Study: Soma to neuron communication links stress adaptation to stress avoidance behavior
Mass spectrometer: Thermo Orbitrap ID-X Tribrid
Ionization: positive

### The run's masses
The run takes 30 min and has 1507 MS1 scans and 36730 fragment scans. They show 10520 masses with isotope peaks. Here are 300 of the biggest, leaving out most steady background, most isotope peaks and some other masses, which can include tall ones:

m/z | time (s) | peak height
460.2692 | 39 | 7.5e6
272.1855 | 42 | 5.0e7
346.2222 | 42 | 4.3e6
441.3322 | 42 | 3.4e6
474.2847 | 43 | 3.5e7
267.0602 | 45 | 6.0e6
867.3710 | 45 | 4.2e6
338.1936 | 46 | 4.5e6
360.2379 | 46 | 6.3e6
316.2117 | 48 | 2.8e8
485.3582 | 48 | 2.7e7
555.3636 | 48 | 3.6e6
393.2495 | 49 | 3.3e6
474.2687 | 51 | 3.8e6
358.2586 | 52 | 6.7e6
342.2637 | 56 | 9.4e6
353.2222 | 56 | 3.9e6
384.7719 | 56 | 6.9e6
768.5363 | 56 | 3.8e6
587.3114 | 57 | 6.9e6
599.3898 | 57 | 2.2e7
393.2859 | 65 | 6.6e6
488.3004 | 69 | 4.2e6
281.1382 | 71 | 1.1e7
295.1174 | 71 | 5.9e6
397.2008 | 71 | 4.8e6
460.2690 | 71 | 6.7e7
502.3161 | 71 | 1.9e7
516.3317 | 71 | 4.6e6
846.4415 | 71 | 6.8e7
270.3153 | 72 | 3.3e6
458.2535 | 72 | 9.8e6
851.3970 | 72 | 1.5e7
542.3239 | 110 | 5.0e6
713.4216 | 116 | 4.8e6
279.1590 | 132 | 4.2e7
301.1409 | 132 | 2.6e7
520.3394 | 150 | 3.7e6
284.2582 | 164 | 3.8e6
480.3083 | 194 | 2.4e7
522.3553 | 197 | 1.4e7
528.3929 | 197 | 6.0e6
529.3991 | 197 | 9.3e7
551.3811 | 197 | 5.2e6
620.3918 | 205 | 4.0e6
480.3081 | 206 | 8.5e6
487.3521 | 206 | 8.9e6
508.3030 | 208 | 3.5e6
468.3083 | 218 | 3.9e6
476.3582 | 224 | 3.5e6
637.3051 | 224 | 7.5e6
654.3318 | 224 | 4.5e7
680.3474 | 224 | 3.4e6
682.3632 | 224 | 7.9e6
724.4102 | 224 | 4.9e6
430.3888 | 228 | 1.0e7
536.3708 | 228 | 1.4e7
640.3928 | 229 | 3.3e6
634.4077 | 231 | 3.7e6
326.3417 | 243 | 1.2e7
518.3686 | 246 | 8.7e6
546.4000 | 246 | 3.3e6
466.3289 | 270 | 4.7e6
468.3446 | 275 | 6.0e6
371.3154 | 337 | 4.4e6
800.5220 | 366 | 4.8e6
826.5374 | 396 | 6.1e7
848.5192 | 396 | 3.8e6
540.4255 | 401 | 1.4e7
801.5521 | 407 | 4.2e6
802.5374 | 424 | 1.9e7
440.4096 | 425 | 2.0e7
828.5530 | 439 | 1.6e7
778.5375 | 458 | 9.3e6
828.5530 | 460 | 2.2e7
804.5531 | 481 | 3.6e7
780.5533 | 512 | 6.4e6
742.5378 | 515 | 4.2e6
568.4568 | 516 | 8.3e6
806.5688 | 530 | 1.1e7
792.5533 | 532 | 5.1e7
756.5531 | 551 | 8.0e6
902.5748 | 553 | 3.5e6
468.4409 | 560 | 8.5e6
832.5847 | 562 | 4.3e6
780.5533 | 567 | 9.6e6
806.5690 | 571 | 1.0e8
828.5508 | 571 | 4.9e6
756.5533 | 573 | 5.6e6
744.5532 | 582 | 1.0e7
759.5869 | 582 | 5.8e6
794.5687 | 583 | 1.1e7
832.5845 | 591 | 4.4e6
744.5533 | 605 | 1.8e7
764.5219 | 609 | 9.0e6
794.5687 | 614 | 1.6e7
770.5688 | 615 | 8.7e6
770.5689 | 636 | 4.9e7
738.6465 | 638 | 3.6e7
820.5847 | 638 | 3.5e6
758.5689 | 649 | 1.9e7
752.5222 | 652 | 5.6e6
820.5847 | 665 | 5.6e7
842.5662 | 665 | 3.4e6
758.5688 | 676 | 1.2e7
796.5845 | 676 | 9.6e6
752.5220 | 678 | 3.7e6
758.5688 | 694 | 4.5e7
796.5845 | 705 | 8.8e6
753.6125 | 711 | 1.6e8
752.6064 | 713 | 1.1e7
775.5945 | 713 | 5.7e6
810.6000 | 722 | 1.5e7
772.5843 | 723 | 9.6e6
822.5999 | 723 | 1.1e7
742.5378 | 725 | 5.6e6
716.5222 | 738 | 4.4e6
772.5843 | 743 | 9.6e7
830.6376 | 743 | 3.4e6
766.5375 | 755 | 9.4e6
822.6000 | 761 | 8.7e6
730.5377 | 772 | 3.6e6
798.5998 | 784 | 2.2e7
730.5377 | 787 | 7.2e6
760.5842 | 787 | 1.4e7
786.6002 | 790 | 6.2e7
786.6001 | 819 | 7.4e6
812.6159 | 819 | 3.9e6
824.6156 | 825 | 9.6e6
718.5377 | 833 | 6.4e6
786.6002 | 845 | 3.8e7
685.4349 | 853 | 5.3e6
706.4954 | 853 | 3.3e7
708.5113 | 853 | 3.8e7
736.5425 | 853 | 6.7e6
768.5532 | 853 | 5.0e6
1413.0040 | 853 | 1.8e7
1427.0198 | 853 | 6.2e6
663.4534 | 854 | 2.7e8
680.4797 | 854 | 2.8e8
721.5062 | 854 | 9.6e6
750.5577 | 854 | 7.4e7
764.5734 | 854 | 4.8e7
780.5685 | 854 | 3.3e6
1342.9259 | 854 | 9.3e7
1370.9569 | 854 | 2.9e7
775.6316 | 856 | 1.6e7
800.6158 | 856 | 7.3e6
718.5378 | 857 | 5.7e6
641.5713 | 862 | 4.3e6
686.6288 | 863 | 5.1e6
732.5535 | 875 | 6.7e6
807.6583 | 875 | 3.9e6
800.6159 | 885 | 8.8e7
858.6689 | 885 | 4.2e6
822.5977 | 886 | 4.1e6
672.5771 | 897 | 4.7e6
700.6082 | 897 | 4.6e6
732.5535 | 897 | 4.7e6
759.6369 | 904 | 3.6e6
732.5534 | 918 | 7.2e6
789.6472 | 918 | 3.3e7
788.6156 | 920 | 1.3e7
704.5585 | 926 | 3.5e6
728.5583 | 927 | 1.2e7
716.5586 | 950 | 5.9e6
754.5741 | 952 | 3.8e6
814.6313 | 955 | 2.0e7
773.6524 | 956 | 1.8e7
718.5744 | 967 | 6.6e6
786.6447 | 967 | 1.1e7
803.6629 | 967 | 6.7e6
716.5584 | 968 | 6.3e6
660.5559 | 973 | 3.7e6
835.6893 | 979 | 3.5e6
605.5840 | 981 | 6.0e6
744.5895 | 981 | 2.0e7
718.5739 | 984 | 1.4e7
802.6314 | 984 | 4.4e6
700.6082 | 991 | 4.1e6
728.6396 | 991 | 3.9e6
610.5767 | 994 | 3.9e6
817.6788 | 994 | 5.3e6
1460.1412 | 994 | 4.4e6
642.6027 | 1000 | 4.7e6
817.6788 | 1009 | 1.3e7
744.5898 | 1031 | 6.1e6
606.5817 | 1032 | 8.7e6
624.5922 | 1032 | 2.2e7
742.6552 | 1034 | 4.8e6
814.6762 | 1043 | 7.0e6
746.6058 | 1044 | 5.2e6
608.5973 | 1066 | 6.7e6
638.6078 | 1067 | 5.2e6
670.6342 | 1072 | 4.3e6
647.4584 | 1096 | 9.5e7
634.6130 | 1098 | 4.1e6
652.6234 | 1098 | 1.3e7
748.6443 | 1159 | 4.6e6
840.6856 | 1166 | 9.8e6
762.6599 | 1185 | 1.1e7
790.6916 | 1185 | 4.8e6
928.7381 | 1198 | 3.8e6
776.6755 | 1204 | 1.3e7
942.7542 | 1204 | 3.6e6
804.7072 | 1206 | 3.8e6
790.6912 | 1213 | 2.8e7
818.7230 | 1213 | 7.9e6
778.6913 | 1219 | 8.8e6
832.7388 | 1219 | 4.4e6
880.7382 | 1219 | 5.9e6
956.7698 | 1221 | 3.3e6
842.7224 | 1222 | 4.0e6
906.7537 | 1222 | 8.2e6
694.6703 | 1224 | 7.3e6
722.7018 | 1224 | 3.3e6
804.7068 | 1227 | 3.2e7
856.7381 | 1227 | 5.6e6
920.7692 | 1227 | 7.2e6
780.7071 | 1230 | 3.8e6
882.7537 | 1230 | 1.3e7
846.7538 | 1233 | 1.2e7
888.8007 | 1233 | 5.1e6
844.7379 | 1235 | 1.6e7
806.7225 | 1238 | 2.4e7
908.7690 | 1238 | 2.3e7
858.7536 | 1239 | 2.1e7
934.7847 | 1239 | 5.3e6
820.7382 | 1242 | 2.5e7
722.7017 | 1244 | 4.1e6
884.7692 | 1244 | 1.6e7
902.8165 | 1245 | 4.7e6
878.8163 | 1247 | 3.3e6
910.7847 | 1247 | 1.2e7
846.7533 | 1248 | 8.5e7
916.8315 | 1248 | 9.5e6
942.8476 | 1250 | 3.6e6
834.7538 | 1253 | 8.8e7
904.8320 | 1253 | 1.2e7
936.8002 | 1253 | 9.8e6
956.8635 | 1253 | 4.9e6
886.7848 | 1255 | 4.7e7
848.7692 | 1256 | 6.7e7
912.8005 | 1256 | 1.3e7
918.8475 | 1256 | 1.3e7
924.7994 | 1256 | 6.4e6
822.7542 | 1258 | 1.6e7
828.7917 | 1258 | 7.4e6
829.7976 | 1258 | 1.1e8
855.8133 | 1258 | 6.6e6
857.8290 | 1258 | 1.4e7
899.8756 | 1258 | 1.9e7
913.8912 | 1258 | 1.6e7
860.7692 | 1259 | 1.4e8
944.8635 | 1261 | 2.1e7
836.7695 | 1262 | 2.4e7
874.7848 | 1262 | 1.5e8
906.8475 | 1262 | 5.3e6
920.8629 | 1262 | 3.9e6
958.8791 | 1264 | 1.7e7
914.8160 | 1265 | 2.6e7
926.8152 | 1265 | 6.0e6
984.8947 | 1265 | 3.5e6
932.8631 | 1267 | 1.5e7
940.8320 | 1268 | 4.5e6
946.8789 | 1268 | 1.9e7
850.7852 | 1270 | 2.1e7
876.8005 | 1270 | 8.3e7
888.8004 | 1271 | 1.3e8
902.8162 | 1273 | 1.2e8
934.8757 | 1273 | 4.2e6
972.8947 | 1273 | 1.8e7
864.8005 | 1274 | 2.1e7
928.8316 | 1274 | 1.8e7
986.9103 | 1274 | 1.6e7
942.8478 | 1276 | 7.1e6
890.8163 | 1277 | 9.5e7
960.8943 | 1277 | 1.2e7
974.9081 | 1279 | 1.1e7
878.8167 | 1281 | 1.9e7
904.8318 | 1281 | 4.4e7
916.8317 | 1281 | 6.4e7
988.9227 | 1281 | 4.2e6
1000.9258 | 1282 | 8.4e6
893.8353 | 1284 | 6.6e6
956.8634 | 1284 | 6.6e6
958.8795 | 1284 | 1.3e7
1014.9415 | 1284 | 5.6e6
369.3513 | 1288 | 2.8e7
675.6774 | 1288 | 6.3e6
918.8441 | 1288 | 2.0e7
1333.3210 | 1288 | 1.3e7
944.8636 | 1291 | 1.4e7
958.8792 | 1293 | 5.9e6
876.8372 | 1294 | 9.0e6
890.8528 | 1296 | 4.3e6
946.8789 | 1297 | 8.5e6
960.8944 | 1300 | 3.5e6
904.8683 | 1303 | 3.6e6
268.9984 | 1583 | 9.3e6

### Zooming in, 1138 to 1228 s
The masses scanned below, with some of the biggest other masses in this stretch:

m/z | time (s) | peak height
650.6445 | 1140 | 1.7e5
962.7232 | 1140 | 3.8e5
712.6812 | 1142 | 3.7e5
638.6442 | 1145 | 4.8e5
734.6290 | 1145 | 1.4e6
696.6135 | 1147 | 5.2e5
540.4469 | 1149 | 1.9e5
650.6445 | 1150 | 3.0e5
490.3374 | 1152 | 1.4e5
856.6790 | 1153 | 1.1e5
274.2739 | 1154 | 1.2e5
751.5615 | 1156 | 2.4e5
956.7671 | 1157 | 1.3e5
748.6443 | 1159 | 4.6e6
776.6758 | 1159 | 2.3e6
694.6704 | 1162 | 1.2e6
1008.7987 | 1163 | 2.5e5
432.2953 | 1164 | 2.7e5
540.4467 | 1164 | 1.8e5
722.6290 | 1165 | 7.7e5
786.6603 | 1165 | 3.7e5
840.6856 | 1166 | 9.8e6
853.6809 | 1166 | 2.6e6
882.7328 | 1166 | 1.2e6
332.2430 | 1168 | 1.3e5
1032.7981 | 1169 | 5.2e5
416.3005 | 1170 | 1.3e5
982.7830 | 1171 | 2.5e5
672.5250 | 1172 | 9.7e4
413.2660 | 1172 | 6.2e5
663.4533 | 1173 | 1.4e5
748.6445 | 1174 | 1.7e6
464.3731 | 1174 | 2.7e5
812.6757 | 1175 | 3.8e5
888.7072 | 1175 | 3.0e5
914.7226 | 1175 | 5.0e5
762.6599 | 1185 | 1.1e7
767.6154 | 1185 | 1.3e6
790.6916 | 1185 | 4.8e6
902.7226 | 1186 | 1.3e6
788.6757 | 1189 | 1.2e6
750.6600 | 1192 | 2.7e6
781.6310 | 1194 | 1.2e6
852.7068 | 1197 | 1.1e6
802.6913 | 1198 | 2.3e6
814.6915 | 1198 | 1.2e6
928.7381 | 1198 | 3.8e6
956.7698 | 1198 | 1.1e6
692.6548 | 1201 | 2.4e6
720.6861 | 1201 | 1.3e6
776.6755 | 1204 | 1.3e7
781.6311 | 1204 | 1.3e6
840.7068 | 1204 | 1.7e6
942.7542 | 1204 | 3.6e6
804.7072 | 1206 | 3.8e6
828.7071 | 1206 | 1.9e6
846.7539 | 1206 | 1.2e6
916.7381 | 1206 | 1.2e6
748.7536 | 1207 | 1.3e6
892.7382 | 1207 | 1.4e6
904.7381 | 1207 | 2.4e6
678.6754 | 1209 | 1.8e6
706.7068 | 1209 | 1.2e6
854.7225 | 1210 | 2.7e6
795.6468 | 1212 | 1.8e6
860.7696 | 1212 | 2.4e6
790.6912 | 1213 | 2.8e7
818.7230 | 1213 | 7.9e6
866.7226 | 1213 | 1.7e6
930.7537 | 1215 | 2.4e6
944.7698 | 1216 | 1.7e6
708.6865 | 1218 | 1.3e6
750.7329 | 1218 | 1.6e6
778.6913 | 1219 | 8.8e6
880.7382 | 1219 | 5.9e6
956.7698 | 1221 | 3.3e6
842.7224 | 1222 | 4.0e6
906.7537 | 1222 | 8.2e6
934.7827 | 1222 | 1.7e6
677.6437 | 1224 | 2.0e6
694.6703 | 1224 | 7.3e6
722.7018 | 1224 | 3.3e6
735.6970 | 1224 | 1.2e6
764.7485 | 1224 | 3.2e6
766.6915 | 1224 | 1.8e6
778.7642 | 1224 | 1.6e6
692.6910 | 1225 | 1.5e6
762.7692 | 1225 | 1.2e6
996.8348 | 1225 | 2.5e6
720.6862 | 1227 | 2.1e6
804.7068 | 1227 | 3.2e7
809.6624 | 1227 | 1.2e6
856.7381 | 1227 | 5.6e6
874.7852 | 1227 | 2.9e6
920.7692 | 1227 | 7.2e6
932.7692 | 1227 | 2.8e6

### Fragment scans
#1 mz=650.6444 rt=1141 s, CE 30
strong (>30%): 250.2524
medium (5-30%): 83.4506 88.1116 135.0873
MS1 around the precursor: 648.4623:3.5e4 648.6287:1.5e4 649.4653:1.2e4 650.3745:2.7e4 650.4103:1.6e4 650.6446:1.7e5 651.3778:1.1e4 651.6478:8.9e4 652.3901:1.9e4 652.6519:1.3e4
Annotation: Likely the lipid Cer 42:1;O2 (C42H83NO3, [M+H]+). (p = 0.72).
Annotated peaks: 88.1116 C5H14N+; 250.2524 C17H32N+

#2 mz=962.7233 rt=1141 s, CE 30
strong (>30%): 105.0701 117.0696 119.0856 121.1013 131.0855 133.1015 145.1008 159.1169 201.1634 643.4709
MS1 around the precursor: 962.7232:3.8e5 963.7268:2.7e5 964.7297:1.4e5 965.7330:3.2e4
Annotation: Tentative: TG 60:15 (C63H92O6, [M+NH4]+).
Annotated peaks: 105.0701 C8H9+; 117.0696 C9H9+; 119.0856 C9H11+; 121.1013 C9H13+; 131.0855 C10H11+; 133.1015 C10H13+; 145.1008 C11H13+; 159.1169 C12H15+; 201.1634 C15H21+; 643.4709 C43H63O4+

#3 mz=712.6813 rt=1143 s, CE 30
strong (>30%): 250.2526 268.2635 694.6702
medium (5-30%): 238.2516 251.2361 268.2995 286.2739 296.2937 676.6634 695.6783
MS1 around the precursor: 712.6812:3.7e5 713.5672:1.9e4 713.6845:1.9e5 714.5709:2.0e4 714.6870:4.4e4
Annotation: Likely formula C44H89NO5 ([M+H]+, ion C44H90NO5+). (p = 0.99). Class: Sphingolipids.
Annotated peaks: 238.2516 C16H32N+; 250.2526 C17H32N+; 251.2361 C17H31O+; 268.2635 C17H34NO+; 268.2995 C18H38N+; 286.2739 C17H36NO2+; 296.2937 C19H38NO+; 694.6702 C44H88NO4+

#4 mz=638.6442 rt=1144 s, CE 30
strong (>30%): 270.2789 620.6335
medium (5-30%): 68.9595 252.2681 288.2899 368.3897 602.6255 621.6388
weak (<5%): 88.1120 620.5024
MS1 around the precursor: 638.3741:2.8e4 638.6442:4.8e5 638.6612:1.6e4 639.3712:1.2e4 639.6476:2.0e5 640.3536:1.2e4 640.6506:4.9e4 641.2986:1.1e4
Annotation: Likely formula C41H83NO3 ([M+H]+, ion C41H84NO3+). (p = 1.00).
Annotated peaks: 88.1120 C5H14N+; 252.2681 C17H34N+; 270.2789 C17H36NO+; 288.2899 C17H38NO2+; 620.6335 C41H82NO2+

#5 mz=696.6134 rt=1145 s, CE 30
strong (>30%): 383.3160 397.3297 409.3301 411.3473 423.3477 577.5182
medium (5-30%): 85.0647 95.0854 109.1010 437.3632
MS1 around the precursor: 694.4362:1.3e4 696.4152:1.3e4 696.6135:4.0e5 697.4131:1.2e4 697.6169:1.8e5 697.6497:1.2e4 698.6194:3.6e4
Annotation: The ion is C42H82NO6+. (p = 0.99).
Annotated peaks: 85.0647 C5H9O+; 95.0854 C7H11+; 109.1010 C8H13+; 383.3160 C23H43O4+; 397.3297 C24H45O4+; 409.3301 C25H45O4+; 411.3473 C25H47O4+; 577.5182 C37H69O4+

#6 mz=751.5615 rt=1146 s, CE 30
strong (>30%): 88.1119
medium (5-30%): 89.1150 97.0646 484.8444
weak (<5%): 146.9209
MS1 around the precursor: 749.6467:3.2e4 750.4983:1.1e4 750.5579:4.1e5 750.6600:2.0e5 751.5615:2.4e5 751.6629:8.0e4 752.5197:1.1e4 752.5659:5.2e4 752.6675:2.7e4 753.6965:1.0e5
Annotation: By mass alone: 97.0646 C6H9O+, 88.1119 C5H14N+. Formula candidates: C46H75N2O6+, score 0.12.

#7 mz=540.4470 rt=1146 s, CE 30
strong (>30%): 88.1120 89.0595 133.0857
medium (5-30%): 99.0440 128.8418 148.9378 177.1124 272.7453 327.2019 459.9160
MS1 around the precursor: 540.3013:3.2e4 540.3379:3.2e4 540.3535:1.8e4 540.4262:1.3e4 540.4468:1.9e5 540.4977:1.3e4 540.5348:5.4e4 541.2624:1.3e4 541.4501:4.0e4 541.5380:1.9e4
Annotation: Best ion formula, uncertain: C28H62NO8+. (p = 0.58).
Annotated peaks: 99.0440 C5H7O2+

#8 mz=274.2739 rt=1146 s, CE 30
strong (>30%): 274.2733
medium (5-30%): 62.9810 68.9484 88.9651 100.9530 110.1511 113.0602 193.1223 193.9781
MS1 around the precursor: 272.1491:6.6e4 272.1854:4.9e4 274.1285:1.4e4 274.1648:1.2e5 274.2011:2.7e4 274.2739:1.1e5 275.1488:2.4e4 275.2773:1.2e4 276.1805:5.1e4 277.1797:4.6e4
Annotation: Best ion formula, uncertain: C16H36NO2+. The spectrum may be mixed.

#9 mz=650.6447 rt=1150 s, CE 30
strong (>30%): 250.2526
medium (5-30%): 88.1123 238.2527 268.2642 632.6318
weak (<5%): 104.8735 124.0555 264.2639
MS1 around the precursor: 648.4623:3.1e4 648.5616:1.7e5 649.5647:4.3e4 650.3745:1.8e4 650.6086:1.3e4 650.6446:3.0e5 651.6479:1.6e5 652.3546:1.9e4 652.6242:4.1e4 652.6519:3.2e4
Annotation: Likely formula C42H83NO3 ([M+H]+, ion C42H84NO3+). (p = 0.99).
Annotated peaks: 88.1123 C5H14N+; 238.2527 C16H32N+; 250.2526 C17H32N+; 632.6318 C42H82NO2+

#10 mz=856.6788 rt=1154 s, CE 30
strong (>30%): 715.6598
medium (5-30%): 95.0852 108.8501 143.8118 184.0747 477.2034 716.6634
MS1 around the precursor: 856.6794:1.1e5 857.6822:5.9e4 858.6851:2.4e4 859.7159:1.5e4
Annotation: The ion is C49H95NO8P+. (p = 1.00).
Annotated peaks: 95.0852 C7H11+; 184.0747 C12H10NO+; 715.6598 C47H87O4+

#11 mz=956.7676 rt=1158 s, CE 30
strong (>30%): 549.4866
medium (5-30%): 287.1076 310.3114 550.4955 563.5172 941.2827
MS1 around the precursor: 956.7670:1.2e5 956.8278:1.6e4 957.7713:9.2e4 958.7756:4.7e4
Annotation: The ion is C55H107NO9P+. (p = 0.94).
Annotated peaks: 549.4866 C35H65O4+; 550.4955 C31H69NO4P+

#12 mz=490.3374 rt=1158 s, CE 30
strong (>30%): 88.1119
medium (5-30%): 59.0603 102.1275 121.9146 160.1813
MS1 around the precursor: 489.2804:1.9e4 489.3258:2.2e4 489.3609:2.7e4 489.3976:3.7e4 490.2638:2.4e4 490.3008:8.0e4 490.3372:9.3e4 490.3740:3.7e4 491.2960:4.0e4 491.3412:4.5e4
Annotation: By mass alone: 102.1275 C6H16N+, 88.1119 C5H14N+, 59.0603 C2H7N2+. The spectrum may be mixed.

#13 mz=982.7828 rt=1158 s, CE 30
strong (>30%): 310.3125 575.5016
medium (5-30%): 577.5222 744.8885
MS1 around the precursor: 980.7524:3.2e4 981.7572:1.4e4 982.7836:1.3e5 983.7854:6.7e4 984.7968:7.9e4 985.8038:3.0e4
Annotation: Best ion formula, uncertain: C57H109NO9P+. (p = 0.86).
Annotated peaks: 575.5016 C37H67O4+

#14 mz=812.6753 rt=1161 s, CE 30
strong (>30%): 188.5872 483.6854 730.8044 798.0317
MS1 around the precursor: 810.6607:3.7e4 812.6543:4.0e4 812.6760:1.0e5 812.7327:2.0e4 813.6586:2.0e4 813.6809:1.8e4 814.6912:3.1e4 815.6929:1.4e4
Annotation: Best ion formula, uncertain: C51H90NO6+. This scan alone may not settle the call. Much of the strong signal is not assigned to this ion.

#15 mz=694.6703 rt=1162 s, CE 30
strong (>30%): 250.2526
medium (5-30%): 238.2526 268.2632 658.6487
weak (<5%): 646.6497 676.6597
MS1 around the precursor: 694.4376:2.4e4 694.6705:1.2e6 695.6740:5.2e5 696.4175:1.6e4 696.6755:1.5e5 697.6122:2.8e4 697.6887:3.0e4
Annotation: Likely formula C44H87NO4 ([M+H]+, ion C44H88NO4+). (p = 0.99).
Annotated peaks: 238.2526 C16H32N+; 250.2526 C17H32N+; 268.2632 C17H34NO+; 646.6497 C43H84NO2+; 658.6487 C44H84NO2+; 676.6597 C44H86NO3+

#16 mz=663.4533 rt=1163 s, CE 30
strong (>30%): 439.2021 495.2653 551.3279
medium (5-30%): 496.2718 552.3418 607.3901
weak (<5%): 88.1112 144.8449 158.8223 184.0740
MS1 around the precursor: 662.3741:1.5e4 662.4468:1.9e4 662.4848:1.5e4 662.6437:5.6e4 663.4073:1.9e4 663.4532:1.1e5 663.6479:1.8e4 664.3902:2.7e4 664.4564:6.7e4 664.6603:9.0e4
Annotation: Likely Tris(2,4-di-tert-butylphenyl)phosphate, CC(C)(C)c1ccc(OP(=O)(Oc2ccc(C(C)(C)C)cc2C(C)(C)C)Oc2ccc(C(C)(C)C)cc2C(C)(C)C)c(C(C)(C)C)c1 (C42H63O4P, [M+H]+). (p = 0.81). Class: Organic phosphoric acids and derivatives.
Candidates for C42H63O4P [M+H]+, with the chance of each: Tris(2,4-di-tert-butylphenyl)phosphate, CC(C)(C)c1ccc(OP(=O)(Oc2ccc(C(C)(C)C)cc2C(C)(C)C)Oc2ccc(C(C)(C)C)cc2C(C)(C)C)c(C(C)(C)C)c1: 0.81; other: 0.19
Annotated peaks: 439.2021 C26H32O4P+; 495.2653 C30H40O4P+; 551.3279 C34H48O4P+; 607.3901 C38H56O4P+

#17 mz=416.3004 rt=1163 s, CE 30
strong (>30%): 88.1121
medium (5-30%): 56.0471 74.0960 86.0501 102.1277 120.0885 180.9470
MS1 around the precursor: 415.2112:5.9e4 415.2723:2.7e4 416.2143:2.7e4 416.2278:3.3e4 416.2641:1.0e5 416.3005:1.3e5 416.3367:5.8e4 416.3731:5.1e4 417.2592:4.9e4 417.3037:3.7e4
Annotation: Best ion formula, uncertain: C22H42NO6+. This scan alone may not settle the call. (p = 0.79) The spectrum may be mixed.
Annotated peaks: 74.0960 C4H12N+; 88.1121 C5H14N+; 102.1277 C6H16N+

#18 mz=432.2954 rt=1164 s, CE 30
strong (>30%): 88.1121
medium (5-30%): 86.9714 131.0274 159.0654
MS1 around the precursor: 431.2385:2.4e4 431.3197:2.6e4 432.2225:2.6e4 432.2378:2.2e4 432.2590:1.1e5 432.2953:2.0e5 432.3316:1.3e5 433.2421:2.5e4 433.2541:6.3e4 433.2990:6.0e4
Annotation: Best ion formula, uncertain: C22H42NO7+. This scan alone may not settle the call. (p = 0.71) The spectrum may be mixed.
Annotated peaks: 88.1121 C5H14N+; 159.0654 C7H11O4+

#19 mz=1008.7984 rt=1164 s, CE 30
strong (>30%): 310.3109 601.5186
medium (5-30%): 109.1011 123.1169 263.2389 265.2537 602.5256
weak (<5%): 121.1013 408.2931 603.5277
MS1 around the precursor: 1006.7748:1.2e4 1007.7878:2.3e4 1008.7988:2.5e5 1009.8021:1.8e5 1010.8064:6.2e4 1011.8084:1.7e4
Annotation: The ion is C59H111NO9P+. (p = 0.96).
Annotated peaks: 109.1011 C8H13+; 121.1013 C9H13+; 123.1169 C9H15+; 601.5186 C39H69O4+; 602.5256 C35H73NO4P+

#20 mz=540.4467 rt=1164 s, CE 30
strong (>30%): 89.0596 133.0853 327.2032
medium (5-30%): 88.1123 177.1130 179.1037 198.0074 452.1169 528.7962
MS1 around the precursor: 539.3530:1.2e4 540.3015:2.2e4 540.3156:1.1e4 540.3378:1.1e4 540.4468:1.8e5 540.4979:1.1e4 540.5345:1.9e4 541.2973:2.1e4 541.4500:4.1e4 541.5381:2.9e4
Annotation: The ion is C28H62NO8+. (p = 0.97) Class: Organooxygen compounds. This scan alone may not settle the call.

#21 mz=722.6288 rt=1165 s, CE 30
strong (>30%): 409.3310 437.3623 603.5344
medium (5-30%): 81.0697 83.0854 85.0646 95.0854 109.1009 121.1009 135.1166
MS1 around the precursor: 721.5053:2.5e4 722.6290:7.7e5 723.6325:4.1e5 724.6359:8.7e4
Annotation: Best ion formula, uncertain: C44H84NO6+.
Annotated peaks: 81.0697 C6H9+; 83.0854 C6H11+; 85.0646 C5H9O+; 95.0854 C7H11+; 109.1009 C8H13+; 121.1009 C9H13+; 135.1166 C10H15+; 409.3310 C25H45O4+; 437.3623 C27H49O4+; 603.5344 C39H71O4+

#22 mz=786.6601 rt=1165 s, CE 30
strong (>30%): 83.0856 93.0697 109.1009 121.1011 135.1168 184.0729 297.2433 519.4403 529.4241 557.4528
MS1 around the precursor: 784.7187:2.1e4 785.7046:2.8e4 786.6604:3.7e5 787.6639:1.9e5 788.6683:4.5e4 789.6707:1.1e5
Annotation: Precursor ion composition C49H88NO6+; no structure assigned.
Annotated peaks: 83.0856 C6H11+; 93.0697 C7H9+; 109.1009 C8H13+; 121.1011 C9H13+; 135.1168 C10H15+; 519.4403 C33H59O4+; 529.4241 C34H57O4+

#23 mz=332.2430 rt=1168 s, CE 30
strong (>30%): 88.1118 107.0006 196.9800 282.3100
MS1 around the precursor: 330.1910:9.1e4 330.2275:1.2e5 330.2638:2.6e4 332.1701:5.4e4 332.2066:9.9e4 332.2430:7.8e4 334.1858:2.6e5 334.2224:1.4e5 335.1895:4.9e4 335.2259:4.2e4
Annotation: Best ion formula, uncertain: C17H34NO5+. The spectrum may be mixed.

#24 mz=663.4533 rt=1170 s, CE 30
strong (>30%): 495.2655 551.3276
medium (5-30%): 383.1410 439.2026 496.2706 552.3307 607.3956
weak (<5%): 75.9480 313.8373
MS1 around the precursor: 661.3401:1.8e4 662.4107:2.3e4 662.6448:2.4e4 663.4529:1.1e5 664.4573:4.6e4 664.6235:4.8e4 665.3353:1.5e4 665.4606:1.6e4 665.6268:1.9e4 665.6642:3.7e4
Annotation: [M+H]+, C42H63O4P, CC(C)(C)c1ccc(OP(=O)(Oc2ccc(C(C)(C)C)cc2C(C)(C)C)Oc2ccc(C(C)(C)C)cc2C(C)(C)C)c(C(C)(C)C)c1, Tris(2,4-di-tert-butylphenyl)phosphate [level 2].
Annotated peaks: 383.1410 C22H24O4P+; 439.2026 C26H32O4P+; 495.2655 C30H40O4P+; 551.3276 C34H48O4P+

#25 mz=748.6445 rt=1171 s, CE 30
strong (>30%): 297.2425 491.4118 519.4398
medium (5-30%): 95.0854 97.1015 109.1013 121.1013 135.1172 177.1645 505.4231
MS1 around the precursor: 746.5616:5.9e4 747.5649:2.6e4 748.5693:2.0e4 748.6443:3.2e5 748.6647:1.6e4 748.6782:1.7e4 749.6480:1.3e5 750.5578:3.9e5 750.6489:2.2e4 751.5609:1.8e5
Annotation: Likely formula C46H82O6 ([M+NH4]+, ion C46H86NO6+). (p = 0.95). Class: Glycerolipids.
Annotated peaks: 95.0854 C7H11+; 97.1015 C7H13+; 109.1013 C8H13+; 121.1013 C9H13+; 135.1172 C10H15+; 297.2425 C18H33O3+; 505.4231 C32H57O4+; 519.4398 C33H59O4+

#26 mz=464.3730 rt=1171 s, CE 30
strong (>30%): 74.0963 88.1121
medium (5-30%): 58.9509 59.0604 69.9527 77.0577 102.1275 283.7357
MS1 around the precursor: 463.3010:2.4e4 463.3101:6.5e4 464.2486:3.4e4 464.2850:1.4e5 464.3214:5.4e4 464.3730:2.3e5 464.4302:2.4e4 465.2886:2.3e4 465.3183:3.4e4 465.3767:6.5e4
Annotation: The ion is C28H50NO4+. (p = 0.98).
Annotated peaks: 74.0963 C4H12N+; 88.1121 C5H14N+; 102.1275 C6H16N+

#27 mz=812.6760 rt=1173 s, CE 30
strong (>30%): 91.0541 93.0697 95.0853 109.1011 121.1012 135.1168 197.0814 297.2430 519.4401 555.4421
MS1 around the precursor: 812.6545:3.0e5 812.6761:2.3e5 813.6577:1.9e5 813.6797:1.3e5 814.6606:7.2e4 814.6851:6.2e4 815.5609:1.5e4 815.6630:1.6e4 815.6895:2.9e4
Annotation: The ion is C51H90NO6+. (p = 1.00).
Annotated peaks: 91.0541 C7H7+; 93.0697 C7H9+; 95.0853 C7H11+; 109.1011 C8H13+; 121.1012 C9H13+; 135.1168 C10H15+; 197.0814 C10H13O4+; 519.4401 C33H59O4+

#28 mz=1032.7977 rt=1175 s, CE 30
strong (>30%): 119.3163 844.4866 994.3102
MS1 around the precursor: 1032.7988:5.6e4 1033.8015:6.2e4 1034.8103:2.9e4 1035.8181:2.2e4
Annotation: The ion is C61H111NO9P+. This scan alone may not settle the call. Much of the strong signal is not assigned to this ion.

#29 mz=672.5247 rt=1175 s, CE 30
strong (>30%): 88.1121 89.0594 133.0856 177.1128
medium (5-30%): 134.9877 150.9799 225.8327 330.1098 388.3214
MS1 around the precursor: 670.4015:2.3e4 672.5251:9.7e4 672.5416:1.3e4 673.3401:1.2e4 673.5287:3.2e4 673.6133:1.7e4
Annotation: The ion is C34H74NO11+. (p = 0.99). Class: Organooxygen compounds.
Annotated peaks: 89.0594 C4H9O2+; 133.0856 C6H13O3+

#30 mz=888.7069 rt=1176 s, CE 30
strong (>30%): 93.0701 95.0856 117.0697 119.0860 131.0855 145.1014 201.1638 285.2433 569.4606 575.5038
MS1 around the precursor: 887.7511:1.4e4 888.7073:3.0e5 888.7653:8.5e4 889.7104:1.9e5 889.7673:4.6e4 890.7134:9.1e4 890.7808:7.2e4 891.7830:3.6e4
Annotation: Best ion formula, uncertain: C57H94NO6+.
Annotated peaks: 93.0701 C7H9+; 95.0856 C7H11+; 117.0697 C9H9+; 119.0860 C9H11+; 131.0855 C10H11+; 145.1014 C11H13+; 201.1638 C15H21+; 575.5038 C37H67O4+

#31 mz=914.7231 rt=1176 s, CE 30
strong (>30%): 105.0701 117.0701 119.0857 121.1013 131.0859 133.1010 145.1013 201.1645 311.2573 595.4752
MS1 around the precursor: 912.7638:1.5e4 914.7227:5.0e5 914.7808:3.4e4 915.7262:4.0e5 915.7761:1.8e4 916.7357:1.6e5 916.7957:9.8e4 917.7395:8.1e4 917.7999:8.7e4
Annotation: The ion is C59H96NO6+. (p = 1.00).
Annotated peaks: 105.0701 C8H9+; 117.0701 C9H9+; 119.0857 C9H11+; 121.1013 C9H13+; 131.0859 C10H11+; 133.1010 C10H13+; 145.1013 C11H13+; 311.2573 C19H35O3+; 595.4752 C42H61NO+•

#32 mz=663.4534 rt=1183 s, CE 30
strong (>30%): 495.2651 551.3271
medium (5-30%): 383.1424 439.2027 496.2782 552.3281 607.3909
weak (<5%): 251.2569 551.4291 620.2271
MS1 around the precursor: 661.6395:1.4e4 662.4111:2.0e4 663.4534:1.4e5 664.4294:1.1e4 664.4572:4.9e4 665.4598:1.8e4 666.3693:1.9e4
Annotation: [M+H]+, C42H63O4P, CC(C)(C)c1ccc(OP(=O)(Oc2ccc(C(C)(C)C)cc2C(C)(C)C)Oc2ccc(C(C)(C)C)cc2C(C)(C)C)c(C(C)(C)C)c1, Tris(2,4-di-tert-butylphenyl)phosphate [level 2].
Annotated peaks: 439.2027 C26H32O4P+; 495.2651 C30H40O4P+; 551.3271 C34H48O4P+; 607.3909 C38H56O4P+

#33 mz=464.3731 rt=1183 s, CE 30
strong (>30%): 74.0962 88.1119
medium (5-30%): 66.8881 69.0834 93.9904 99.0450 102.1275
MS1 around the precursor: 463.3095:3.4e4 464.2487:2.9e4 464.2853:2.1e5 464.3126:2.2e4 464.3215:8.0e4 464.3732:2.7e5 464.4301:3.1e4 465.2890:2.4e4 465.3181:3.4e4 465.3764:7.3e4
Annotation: The ion is C28H50NO4+. (p = 0.98).
Annotated peaks: 74.0962 C4H12N+; 88.1119 C5H14N+; 102.1275 C6H16N+

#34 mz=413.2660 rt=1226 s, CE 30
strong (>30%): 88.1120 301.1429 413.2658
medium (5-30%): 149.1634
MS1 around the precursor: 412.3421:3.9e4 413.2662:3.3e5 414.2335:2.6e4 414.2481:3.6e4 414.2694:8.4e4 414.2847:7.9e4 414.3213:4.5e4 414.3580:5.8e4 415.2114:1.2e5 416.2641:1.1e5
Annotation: Best ion formula, uncertain: C24H38NaO4+. This scan alone may not settle the call.

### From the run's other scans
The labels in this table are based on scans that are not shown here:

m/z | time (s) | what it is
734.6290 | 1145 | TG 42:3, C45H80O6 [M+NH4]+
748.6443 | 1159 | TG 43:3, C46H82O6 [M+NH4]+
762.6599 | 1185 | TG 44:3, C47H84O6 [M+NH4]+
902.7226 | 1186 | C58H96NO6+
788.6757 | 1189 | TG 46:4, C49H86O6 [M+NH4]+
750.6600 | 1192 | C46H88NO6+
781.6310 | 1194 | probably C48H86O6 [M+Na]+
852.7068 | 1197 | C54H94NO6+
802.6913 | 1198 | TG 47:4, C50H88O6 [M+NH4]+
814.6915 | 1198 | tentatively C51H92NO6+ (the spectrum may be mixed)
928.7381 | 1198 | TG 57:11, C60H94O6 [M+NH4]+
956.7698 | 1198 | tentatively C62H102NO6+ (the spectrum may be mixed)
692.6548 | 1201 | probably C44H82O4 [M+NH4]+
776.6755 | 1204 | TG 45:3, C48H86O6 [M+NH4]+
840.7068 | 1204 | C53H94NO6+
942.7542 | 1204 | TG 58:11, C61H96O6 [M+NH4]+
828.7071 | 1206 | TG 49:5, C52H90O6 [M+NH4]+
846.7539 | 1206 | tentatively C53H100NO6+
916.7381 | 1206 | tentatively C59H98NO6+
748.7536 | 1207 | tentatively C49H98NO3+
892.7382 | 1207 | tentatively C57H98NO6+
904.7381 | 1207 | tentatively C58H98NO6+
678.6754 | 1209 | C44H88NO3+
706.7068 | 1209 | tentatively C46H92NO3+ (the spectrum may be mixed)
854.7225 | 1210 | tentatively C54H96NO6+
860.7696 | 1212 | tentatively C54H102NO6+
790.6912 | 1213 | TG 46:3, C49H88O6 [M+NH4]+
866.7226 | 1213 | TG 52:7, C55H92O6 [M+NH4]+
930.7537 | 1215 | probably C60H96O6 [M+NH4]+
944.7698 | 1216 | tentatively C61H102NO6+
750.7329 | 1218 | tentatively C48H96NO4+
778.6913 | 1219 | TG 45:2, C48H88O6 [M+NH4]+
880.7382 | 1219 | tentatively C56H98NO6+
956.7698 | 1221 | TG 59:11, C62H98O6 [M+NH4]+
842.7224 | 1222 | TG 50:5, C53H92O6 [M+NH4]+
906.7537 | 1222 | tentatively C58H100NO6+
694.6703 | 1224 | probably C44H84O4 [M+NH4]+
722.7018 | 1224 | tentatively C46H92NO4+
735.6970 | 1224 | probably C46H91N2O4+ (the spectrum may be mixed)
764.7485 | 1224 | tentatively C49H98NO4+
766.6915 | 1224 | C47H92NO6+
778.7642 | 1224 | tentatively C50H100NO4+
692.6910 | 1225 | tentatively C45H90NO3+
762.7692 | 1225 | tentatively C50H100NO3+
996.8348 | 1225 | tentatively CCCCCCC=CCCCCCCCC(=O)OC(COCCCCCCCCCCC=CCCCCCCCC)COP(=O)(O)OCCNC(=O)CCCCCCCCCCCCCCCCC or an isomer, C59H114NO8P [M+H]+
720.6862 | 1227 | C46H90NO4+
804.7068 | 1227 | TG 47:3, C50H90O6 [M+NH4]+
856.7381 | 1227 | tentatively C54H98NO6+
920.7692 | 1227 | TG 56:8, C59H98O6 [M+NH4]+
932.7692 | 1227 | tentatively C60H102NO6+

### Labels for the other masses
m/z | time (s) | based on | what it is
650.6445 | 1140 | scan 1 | likely Cer 42:1;O2, C42H83NO3 [M+H]+
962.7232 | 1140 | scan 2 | tentatively TG 60:15 or an isomer, C63H92O6 [M+NH4]+
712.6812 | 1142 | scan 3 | probably C44H89NO5 [M+H]+
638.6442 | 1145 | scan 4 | probably C41H83NO3 [M+H]+
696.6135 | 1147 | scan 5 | C42H82NO6+
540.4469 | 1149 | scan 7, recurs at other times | tentatively C28H62NO8+ (perhaps background, or a peak's tail)
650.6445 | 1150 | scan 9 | probably C42H83NO3 [M+H]+
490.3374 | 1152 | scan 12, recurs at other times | unknown (perhaps background, or a peak's tail)
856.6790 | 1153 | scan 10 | C49H95NO8P+
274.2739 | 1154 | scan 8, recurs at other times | tentatively C16H36NO2+ (the spectrum may be mixed) (perhaps background, or a peak's tail)
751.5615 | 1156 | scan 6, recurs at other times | unknown (perhaps background, or a peak's tail)
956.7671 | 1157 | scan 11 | C55H107NO9P+
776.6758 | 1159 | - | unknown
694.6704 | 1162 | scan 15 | probably C44H87NO4 [M+H]+
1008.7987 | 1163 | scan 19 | C59H111NO9P+
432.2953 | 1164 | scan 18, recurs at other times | tentatively C22H42NO7+ (the spectrum may be mixed) (perhaps background, or a peak's tail)
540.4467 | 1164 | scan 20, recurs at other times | probably C28H62NO8+ (perhaps background, or a peak's tail)
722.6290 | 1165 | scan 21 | tentatively C44H84NO6+
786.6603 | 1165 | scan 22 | C49H88NO6+
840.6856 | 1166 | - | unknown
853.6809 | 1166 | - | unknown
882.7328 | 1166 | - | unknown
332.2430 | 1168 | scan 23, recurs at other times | tentatively C17H34NO5+ (the spectrum may be mixed) (perhaps background, or a peak's tail)
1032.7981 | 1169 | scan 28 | probably C61H111NO9P+ (the spectrum may be mixed)
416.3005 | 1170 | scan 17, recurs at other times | tentatively C22H42NO6+ (the spectrum may be mixed) (perhaps background, or a peak's tail)
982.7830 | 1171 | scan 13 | tentatively C57H109NO9P+
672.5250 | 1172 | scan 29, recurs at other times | C34H74NO11+ (perhaps background, or a peak's tail)
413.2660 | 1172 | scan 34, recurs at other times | tentatively C24H38NaO4+ (perhaps background, or a peak's tail)
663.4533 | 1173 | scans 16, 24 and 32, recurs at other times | likely Tris(2,4-di-tert-butylphenyl)phosphate, C42H63O4P [M+H]+, usually a lab contaminant (perhaps background, or a peak's tail)
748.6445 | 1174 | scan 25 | probably C46H82O6 [M+NH4]+
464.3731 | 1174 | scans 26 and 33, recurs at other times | C28H50NO4+ (perhaps background, or a peak's tail)
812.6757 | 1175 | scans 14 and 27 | tentatively C51H90NO6+ (the spectrum may be mixed)
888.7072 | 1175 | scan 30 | tentatively C57H94NO6+
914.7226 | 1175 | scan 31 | C59H96NO6+
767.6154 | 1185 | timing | probably [M+Na]+ of the molecule that gives 762.6599 (TG 44:3)
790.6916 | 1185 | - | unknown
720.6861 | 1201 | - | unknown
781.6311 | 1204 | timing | probably [M+Na]+ of the molecule that gives 776.6755 (TG 45:3)
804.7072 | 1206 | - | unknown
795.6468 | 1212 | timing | probably [M+Na]+ of the molecule that gives 790.6912 (TG 46:3)
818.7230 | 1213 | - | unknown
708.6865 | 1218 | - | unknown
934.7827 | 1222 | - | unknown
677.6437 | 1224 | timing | probably [M+H]+ of the molecule that gives 694.6703 (C44H84O4)
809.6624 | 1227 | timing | probably [M+Na]+ of the molecule that gives 804.7068 (TG 47:3)
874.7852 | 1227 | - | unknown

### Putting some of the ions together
- At 1185 s, 2 masses probably come from one molecule, TG 44:3 (C47H84O6): 762.6599 [M+NH4]+ and 767.6154 [M+Na]+.
- At 1204 s, 2 masses probably come from one molecule, TG 45:3 (C48H86O6): 776.6755 [M+NH4]+ and 781.6311 [M+Na]+.
- At 1213 s, 2 masses probably come from one molecule, TG 46:3 (C49H88O6): 790.6912 [M+NH4]+ and 795.6468 [M+Na]+.
- At 1224 s, 2 masses probably come from one molecule, C44H84O4: 694.6703 [M+NH4]+ and 677.6437 [M+H]+.
- At 1227 s, 2 masses probably come from one molecule, TG 47:3 (C50H90O6): 804.7068 [M+NH4]+ and 809.6624 [M+Na]+.